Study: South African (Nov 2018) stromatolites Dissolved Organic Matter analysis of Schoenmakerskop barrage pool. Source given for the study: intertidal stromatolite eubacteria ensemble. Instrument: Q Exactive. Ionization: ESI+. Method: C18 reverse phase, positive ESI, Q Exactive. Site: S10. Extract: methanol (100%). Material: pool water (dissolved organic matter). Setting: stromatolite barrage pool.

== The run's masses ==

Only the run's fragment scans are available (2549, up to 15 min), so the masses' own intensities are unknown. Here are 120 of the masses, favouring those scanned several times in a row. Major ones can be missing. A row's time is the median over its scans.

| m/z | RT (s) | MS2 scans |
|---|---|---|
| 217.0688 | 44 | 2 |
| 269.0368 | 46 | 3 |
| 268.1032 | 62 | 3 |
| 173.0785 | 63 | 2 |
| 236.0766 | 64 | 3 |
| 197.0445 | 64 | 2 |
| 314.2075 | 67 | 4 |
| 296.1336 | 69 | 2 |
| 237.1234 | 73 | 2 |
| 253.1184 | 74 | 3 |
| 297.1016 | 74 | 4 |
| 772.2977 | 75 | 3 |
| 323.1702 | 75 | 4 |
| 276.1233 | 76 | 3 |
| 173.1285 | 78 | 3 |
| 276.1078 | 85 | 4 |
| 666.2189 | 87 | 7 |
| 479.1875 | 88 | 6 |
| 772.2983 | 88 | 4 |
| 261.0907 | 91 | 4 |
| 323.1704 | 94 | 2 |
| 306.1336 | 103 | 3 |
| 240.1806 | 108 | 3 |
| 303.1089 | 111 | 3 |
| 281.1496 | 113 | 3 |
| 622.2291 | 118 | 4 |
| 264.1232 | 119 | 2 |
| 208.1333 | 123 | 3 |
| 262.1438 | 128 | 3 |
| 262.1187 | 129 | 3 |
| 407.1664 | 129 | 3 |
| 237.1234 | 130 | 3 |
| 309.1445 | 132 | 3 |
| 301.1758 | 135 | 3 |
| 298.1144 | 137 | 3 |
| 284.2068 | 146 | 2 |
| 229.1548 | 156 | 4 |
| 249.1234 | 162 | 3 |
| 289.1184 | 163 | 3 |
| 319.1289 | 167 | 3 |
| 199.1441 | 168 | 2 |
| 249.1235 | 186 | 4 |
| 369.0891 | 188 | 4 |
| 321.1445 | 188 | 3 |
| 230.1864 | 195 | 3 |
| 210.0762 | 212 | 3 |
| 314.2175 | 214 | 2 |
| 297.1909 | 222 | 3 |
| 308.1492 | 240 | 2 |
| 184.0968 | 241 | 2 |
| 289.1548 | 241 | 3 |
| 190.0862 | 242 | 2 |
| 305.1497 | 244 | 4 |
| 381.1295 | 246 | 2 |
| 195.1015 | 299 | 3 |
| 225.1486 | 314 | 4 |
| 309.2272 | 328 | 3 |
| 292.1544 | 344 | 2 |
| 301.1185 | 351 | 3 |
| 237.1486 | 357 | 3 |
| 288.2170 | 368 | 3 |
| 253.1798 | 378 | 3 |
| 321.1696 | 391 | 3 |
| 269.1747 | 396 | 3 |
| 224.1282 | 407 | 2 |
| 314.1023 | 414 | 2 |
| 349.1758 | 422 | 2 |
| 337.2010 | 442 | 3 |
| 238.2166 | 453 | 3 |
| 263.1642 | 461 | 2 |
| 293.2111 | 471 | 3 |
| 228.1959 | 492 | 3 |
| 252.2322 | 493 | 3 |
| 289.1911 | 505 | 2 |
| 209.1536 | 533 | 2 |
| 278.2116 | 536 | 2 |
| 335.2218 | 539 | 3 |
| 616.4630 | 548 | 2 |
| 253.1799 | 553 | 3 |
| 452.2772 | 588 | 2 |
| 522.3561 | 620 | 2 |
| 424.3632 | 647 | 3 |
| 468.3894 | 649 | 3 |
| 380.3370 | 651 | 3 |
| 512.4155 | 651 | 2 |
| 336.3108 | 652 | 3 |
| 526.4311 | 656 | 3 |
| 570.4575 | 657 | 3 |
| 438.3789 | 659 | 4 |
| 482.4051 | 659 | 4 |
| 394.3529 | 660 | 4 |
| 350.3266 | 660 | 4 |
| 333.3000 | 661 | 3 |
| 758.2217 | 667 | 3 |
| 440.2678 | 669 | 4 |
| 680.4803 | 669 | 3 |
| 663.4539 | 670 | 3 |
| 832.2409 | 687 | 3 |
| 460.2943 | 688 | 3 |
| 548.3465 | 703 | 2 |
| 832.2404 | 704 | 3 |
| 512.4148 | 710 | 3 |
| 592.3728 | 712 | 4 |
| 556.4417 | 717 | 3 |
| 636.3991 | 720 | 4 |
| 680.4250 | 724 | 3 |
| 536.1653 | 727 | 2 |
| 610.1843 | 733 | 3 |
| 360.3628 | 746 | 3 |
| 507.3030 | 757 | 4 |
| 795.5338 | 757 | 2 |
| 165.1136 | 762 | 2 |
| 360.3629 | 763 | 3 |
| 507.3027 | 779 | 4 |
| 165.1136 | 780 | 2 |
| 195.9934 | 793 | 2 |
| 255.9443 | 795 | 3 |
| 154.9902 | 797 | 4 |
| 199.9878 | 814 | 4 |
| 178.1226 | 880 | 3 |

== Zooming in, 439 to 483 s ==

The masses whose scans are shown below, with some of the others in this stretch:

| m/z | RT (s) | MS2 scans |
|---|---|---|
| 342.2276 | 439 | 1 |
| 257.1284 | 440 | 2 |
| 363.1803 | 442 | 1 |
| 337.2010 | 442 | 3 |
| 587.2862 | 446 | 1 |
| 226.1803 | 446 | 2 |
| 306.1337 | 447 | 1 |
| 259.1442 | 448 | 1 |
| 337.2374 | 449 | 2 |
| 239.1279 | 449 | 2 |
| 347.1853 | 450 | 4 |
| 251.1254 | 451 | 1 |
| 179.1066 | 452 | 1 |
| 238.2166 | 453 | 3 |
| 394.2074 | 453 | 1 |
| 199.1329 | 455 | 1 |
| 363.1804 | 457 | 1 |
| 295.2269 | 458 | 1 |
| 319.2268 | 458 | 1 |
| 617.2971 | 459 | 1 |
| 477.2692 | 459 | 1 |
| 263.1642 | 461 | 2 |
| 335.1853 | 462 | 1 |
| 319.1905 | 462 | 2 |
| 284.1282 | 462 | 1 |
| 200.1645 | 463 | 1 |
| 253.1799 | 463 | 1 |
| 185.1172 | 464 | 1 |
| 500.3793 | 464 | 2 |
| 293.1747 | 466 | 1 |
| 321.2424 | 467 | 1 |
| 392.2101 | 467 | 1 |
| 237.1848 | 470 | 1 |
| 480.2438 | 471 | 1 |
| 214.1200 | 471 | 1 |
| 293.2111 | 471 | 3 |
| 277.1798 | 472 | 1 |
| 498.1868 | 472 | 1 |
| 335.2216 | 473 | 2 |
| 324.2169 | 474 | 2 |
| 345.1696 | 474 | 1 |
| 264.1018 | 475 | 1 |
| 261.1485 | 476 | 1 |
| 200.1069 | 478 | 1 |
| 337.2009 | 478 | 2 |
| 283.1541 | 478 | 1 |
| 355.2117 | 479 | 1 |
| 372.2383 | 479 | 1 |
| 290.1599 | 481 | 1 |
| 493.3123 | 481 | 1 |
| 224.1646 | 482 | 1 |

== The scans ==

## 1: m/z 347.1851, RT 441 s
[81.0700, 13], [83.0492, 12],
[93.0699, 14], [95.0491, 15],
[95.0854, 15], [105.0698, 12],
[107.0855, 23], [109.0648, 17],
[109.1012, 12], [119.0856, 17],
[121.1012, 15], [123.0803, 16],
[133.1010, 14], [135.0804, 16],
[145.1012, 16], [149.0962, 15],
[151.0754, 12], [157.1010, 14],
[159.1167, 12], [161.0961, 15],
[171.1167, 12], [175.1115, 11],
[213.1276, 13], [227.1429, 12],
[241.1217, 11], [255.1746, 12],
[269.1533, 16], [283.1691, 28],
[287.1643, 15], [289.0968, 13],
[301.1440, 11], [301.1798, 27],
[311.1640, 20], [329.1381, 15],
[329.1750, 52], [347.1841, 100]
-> Assigned product ions: 329.1750 C20H25O4+, 301.1798 C19H25O3+, 283.1691 C19H23O2+. Ion formula C20H27O5+; adduct and structure open.

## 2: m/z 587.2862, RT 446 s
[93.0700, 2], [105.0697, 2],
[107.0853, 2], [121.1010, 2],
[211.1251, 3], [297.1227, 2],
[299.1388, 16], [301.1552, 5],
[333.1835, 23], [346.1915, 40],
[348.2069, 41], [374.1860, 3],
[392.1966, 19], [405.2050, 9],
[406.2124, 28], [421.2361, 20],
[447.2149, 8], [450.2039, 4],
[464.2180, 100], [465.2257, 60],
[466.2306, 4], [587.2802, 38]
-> Ion C33H39N4O6+, likely [M+H]+ of C33H38N4O6; structure open. Class: Tetrapyrroles and derivatives.
Candidates for C33H38N4O6 [M+H]+, with the chance of each: C=CC1=C(C)C(Cc2[nH]c(C=c3[nH]c(=CC4=NC(=O)C(C)C4=CC)c(C)c3CCC(=O)O)c(CCC(=O)O)c2C)NC1=O (0.46); not listed (0.54)

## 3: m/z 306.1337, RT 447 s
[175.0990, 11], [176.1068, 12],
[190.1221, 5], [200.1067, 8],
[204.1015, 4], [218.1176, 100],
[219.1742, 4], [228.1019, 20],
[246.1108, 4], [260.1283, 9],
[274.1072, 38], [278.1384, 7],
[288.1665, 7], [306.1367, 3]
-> Ion C16H20NO5+, likely [M+H]+ of C16H19NO5; structure open.

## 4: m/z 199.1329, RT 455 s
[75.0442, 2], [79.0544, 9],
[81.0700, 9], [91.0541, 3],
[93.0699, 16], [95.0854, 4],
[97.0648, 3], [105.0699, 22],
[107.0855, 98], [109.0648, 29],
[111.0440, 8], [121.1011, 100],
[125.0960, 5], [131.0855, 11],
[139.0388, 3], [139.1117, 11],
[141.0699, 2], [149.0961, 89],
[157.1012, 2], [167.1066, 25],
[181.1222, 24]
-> Ion C11H19O3+, likely [M+H]+ of C11H18O3; structure open.

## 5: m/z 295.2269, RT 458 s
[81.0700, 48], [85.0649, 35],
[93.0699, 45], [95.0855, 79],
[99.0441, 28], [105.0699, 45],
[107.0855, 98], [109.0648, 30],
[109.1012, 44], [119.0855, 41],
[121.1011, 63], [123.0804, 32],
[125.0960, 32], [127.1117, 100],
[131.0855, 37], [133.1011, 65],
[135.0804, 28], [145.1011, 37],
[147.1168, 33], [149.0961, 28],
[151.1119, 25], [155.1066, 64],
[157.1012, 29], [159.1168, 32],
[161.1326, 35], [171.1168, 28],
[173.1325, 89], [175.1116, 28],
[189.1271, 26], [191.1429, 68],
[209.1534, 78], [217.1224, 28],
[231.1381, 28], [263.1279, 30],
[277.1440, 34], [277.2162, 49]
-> Ion formula C18H31O3+; adduct and structure open.

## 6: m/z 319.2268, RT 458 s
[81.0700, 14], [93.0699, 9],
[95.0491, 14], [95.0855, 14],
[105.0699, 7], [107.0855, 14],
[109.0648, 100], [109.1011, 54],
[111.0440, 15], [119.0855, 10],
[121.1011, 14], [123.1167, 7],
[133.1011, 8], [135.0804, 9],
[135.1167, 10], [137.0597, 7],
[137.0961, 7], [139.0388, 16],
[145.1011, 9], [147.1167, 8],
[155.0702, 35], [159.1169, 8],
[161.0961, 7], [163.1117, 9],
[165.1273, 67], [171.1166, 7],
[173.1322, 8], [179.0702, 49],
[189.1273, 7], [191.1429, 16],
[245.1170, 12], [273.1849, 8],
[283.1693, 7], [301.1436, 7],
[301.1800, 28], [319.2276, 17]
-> Fragments: 165.1273 C11H17O+, 109.1011 C8H13+, 109.0648 C7H9O+. Ion formula C20H31O3+; adduct and structure open.

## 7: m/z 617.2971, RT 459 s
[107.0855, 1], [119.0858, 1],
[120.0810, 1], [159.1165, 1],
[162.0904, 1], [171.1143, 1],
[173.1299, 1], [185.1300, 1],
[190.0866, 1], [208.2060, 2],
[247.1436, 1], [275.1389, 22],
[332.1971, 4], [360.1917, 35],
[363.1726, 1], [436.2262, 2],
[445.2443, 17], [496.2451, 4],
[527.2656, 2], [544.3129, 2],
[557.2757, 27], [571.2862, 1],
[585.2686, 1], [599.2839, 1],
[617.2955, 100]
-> Ion C34H41N4O7+, likely [M+H]+ of C34H40N4O7; structure open.

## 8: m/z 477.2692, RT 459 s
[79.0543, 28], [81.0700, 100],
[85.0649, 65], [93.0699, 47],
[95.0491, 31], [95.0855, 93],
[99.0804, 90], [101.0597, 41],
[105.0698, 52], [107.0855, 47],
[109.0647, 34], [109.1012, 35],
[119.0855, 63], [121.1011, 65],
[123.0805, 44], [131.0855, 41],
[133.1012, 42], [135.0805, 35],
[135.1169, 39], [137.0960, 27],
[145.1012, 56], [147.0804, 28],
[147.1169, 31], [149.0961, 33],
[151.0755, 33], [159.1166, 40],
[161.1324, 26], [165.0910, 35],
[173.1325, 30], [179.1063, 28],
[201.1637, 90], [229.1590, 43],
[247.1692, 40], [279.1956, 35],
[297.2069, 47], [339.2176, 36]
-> Ion C23H41O10+, likely [M+H]+ of C23H40O10; structure open.

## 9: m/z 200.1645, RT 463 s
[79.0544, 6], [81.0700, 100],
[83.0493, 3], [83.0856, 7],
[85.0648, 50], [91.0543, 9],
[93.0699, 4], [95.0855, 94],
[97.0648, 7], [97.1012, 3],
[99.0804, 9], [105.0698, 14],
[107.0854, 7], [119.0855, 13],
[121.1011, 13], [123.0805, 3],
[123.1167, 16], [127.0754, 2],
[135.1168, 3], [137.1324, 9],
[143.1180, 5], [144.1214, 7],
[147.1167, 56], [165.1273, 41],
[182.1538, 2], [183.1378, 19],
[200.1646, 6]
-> Ion formula C11H22NO2+; adduct and structure open.

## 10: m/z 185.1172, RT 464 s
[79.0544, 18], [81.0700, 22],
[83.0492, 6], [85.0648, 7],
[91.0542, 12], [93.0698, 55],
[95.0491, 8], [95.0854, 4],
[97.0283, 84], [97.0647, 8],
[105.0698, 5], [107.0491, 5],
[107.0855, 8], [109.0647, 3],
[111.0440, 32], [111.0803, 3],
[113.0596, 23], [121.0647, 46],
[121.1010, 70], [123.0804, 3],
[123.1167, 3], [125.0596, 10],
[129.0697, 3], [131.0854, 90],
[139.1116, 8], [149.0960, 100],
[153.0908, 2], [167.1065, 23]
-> Ion C10H17O3+, likely [M+H]+ of C10H16O3; structure open.

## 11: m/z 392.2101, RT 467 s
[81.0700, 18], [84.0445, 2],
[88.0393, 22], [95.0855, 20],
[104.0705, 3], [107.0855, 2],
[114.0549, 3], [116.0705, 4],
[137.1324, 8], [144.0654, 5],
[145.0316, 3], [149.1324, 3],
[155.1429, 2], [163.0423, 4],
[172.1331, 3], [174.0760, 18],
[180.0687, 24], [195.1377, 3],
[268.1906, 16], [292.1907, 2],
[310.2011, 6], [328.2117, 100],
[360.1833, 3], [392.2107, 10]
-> Fragment formulas: 328.2117 C17H30NO5+, 180.0687 C6H14NO3S+, 95.0855 C7H11+, 88.0393 C3H6NO2+. Ion formula probably C18H34NO6S+.

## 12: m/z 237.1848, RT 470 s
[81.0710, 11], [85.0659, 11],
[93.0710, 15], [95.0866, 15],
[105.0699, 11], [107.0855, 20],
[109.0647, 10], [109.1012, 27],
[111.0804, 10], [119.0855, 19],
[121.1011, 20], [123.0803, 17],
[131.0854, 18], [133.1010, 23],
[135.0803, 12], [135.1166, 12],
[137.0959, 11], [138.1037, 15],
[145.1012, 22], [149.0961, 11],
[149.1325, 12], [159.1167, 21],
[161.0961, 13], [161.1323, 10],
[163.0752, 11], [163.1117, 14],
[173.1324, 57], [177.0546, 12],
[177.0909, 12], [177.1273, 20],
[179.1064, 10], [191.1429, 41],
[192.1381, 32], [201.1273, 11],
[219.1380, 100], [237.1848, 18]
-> Precursor loses C2H6O to 191.1429. Ion C15H25O2+, likely [M+H]+ of C15H24O2; structure open.

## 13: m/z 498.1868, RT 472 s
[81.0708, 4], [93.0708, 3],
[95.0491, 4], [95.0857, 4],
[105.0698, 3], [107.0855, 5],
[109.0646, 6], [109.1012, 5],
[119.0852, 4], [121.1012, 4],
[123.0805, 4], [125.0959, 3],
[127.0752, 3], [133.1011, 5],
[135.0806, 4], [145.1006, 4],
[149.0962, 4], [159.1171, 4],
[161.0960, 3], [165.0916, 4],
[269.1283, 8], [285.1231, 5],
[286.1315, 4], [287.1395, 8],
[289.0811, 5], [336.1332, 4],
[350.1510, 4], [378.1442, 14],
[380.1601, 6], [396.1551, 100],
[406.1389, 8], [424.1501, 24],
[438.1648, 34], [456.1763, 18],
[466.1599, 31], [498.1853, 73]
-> Ion C25H28N3O8+, likely [M+H]+ of C25H27N3O8; structure open.

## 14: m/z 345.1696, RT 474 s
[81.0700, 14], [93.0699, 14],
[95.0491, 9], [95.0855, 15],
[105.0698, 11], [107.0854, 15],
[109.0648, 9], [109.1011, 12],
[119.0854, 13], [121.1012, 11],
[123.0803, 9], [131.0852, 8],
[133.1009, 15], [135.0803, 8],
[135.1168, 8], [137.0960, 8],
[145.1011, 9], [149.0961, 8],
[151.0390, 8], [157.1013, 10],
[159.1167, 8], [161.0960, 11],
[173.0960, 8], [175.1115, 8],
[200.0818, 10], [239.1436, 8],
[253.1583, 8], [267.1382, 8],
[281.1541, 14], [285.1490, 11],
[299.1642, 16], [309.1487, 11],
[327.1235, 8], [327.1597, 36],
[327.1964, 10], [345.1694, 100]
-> Precursor loses H2O to 327.1597, CH2O2 to 299.1642, C2H4O2 to 285.1490, CH2O2 + H2O to 281.1541. Ion formula C20H25O5+; adduct and structure open. This scan alone may not settle the call.

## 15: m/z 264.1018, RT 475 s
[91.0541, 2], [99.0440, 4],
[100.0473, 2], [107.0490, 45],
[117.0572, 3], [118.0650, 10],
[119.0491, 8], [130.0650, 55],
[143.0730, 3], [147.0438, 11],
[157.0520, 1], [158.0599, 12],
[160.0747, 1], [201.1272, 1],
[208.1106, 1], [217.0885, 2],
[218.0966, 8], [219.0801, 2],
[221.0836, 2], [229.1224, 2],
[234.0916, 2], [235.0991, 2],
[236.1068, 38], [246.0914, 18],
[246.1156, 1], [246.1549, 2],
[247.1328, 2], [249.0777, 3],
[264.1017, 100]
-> Ion C17H14NO2+, likely [M+H]+ of C17H13NO2; structure open.

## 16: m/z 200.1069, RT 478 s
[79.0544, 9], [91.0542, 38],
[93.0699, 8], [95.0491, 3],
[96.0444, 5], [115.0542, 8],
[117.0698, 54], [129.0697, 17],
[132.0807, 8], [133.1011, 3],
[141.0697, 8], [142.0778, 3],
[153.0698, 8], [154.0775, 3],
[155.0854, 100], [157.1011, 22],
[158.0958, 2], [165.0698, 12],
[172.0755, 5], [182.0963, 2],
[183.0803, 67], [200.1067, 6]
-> Assigned product ions: 183.0803 C13H11O+, 155.0854 C12H11+, 117.0698 C9H9+, 91.0542 C7H7+. Ion formula C13H14NO+; adduct and structure open.

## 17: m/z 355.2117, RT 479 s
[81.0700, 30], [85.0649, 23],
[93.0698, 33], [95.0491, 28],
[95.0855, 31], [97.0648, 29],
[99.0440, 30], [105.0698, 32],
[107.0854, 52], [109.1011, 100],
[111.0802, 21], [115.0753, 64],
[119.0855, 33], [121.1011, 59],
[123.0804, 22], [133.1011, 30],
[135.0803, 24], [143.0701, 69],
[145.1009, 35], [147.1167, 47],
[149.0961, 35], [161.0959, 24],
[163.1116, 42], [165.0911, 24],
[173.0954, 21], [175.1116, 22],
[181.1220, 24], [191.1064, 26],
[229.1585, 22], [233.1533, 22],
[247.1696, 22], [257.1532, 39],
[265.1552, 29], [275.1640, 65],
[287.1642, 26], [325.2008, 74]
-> Peaks explained: 325.2008 C18H29O5+, 109.1011 C8H13+. Ion formula C19H31O6+; adduct and structure open.

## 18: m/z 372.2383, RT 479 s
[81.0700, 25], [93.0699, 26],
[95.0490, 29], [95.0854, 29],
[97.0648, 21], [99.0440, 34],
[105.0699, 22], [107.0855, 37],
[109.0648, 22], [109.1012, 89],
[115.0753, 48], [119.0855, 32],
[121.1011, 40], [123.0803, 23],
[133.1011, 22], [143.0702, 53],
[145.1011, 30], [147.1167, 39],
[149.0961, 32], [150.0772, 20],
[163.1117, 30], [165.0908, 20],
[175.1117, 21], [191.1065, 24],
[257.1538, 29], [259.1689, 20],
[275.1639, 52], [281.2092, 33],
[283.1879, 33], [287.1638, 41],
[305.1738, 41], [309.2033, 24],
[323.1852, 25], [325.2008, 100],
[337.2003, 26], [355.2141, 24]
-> Assigned product ions: 325.2008 C18H29O5+, 275.1639 C17H23O3+, 143.0702 C7H11O3+, 109.1012 C8H13+. Ion formula C19H34NO6+; adduct and structure open.

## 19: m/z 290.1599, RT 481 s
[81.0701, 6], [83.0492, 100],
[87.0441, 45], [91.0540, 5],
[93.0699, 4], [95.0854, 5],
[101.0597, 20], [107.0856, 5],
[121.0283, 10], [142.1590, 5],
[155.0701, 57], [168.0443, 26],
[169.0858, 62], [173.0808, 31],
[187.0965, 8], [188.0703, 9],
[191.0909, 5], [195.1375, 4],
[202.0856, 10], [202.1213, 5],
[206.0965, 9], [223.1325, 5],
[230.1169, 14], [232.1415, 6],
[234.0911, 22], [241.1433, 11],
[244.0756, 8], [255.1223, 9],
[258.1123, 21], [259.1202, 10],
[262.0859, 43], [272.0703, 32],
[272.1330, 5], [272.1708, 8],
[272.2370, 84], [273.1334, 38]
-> Fragments: 169.0858 C9H13O3+, 83.0492 C5H7O+. Ion C13H24NO6+, likely [M+NH4]+ of C13H20O6; structure open.
Candidates for C13H20O6 [M+NH4]+, with the chance of each: CC1CCC(=O)OC(C)CC(=O)OC(C)CC(=O)O1 (in silico) (0.10); CCC1CC(=O)OC(C)CC(=O)OC(C)CC(=O)O1 (0.09); not listed (0.81)

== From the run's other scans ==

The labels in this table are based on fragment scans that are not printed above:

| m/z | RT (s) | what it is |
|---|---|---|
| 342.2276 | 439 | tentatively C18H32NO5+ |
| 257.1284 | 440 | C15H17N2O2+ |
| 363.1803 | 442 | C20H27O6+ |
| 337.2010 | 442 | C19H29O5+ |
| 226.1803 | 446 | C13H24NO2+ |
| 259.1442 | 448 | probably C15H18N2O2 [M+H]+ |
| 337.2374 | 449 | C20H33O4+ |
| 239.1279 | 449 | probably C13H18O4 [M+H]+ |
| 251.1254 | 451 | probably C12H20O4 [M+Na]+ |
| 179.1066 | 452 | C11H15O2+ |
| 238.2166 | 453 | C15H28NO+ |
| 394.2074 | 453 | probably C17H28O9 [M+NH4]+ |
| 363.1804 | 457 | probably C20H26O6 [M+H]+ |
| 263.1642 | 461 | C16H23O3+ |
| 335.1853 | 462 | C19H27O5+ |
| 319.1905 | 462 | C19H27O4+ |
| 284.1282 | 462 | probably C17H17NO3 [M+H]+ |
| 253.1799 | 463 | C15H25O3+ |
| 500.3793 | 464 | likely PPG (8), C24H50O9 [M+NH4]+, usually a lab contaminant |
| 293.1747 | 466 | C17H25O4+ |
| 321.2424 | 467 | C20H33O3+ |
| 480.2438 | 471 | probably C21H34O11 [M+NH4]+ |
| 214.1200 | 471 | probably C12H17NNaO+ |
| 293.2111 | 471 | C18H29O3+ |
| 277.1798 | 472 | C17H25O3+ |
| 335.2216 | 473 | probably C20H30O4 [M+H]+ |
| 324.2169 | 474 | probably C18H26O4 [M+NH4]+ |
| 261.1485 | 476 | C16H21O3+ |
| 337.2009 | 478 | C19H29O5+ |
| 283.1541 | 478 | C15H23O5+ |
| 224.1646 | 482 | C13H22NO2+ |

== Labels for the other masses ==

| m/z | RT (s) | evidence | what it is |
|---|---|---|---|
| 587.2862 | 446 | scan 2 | probably C33H38N4O6 [M+H]+ |
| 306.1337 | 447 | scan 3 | probably C16H19NO5 [M+H]+ |
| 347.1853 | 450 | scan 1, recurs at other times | C20H27O5+ (perhaps background, or a peak's tail) |
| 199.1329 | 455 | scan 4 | probably C11H18O3 [M+H]+ |
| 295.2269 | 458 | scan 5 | C18H31O3+ |
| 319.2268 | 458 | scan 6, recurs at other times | C20H31O3+ (perhaps background, or a peak's tail) |
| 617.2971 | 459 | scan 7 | probably C34H40N4O7 [M+H]+ |
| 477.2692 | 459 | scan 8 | probably C23H40O10 [M+H]+ |
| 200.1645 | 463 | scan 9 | C11H22NO2+ |
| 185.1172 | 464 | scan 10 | probably C10H16O3 [M+H]+ |
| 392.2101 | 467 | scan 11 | tentatively C18H34NO6S+ |
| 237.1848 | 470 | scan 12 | probably C15H24O2 [M+H]+ |
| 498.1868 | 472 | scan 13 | probably C25H27N3O8 [M+H]+ |
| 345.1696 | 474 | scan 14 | probably C20H25O5+ |
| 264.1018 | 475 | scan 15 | probably C17H13NO2 [M+H]+ |
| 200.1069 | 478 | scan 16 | C13H14NO+ |
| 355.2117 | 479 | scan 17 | C19H31O6+ |
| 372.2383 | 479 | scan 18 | C19H34NO6+ |
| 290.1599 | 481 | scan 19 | probably C13H20O6 [M+NH4]+ |
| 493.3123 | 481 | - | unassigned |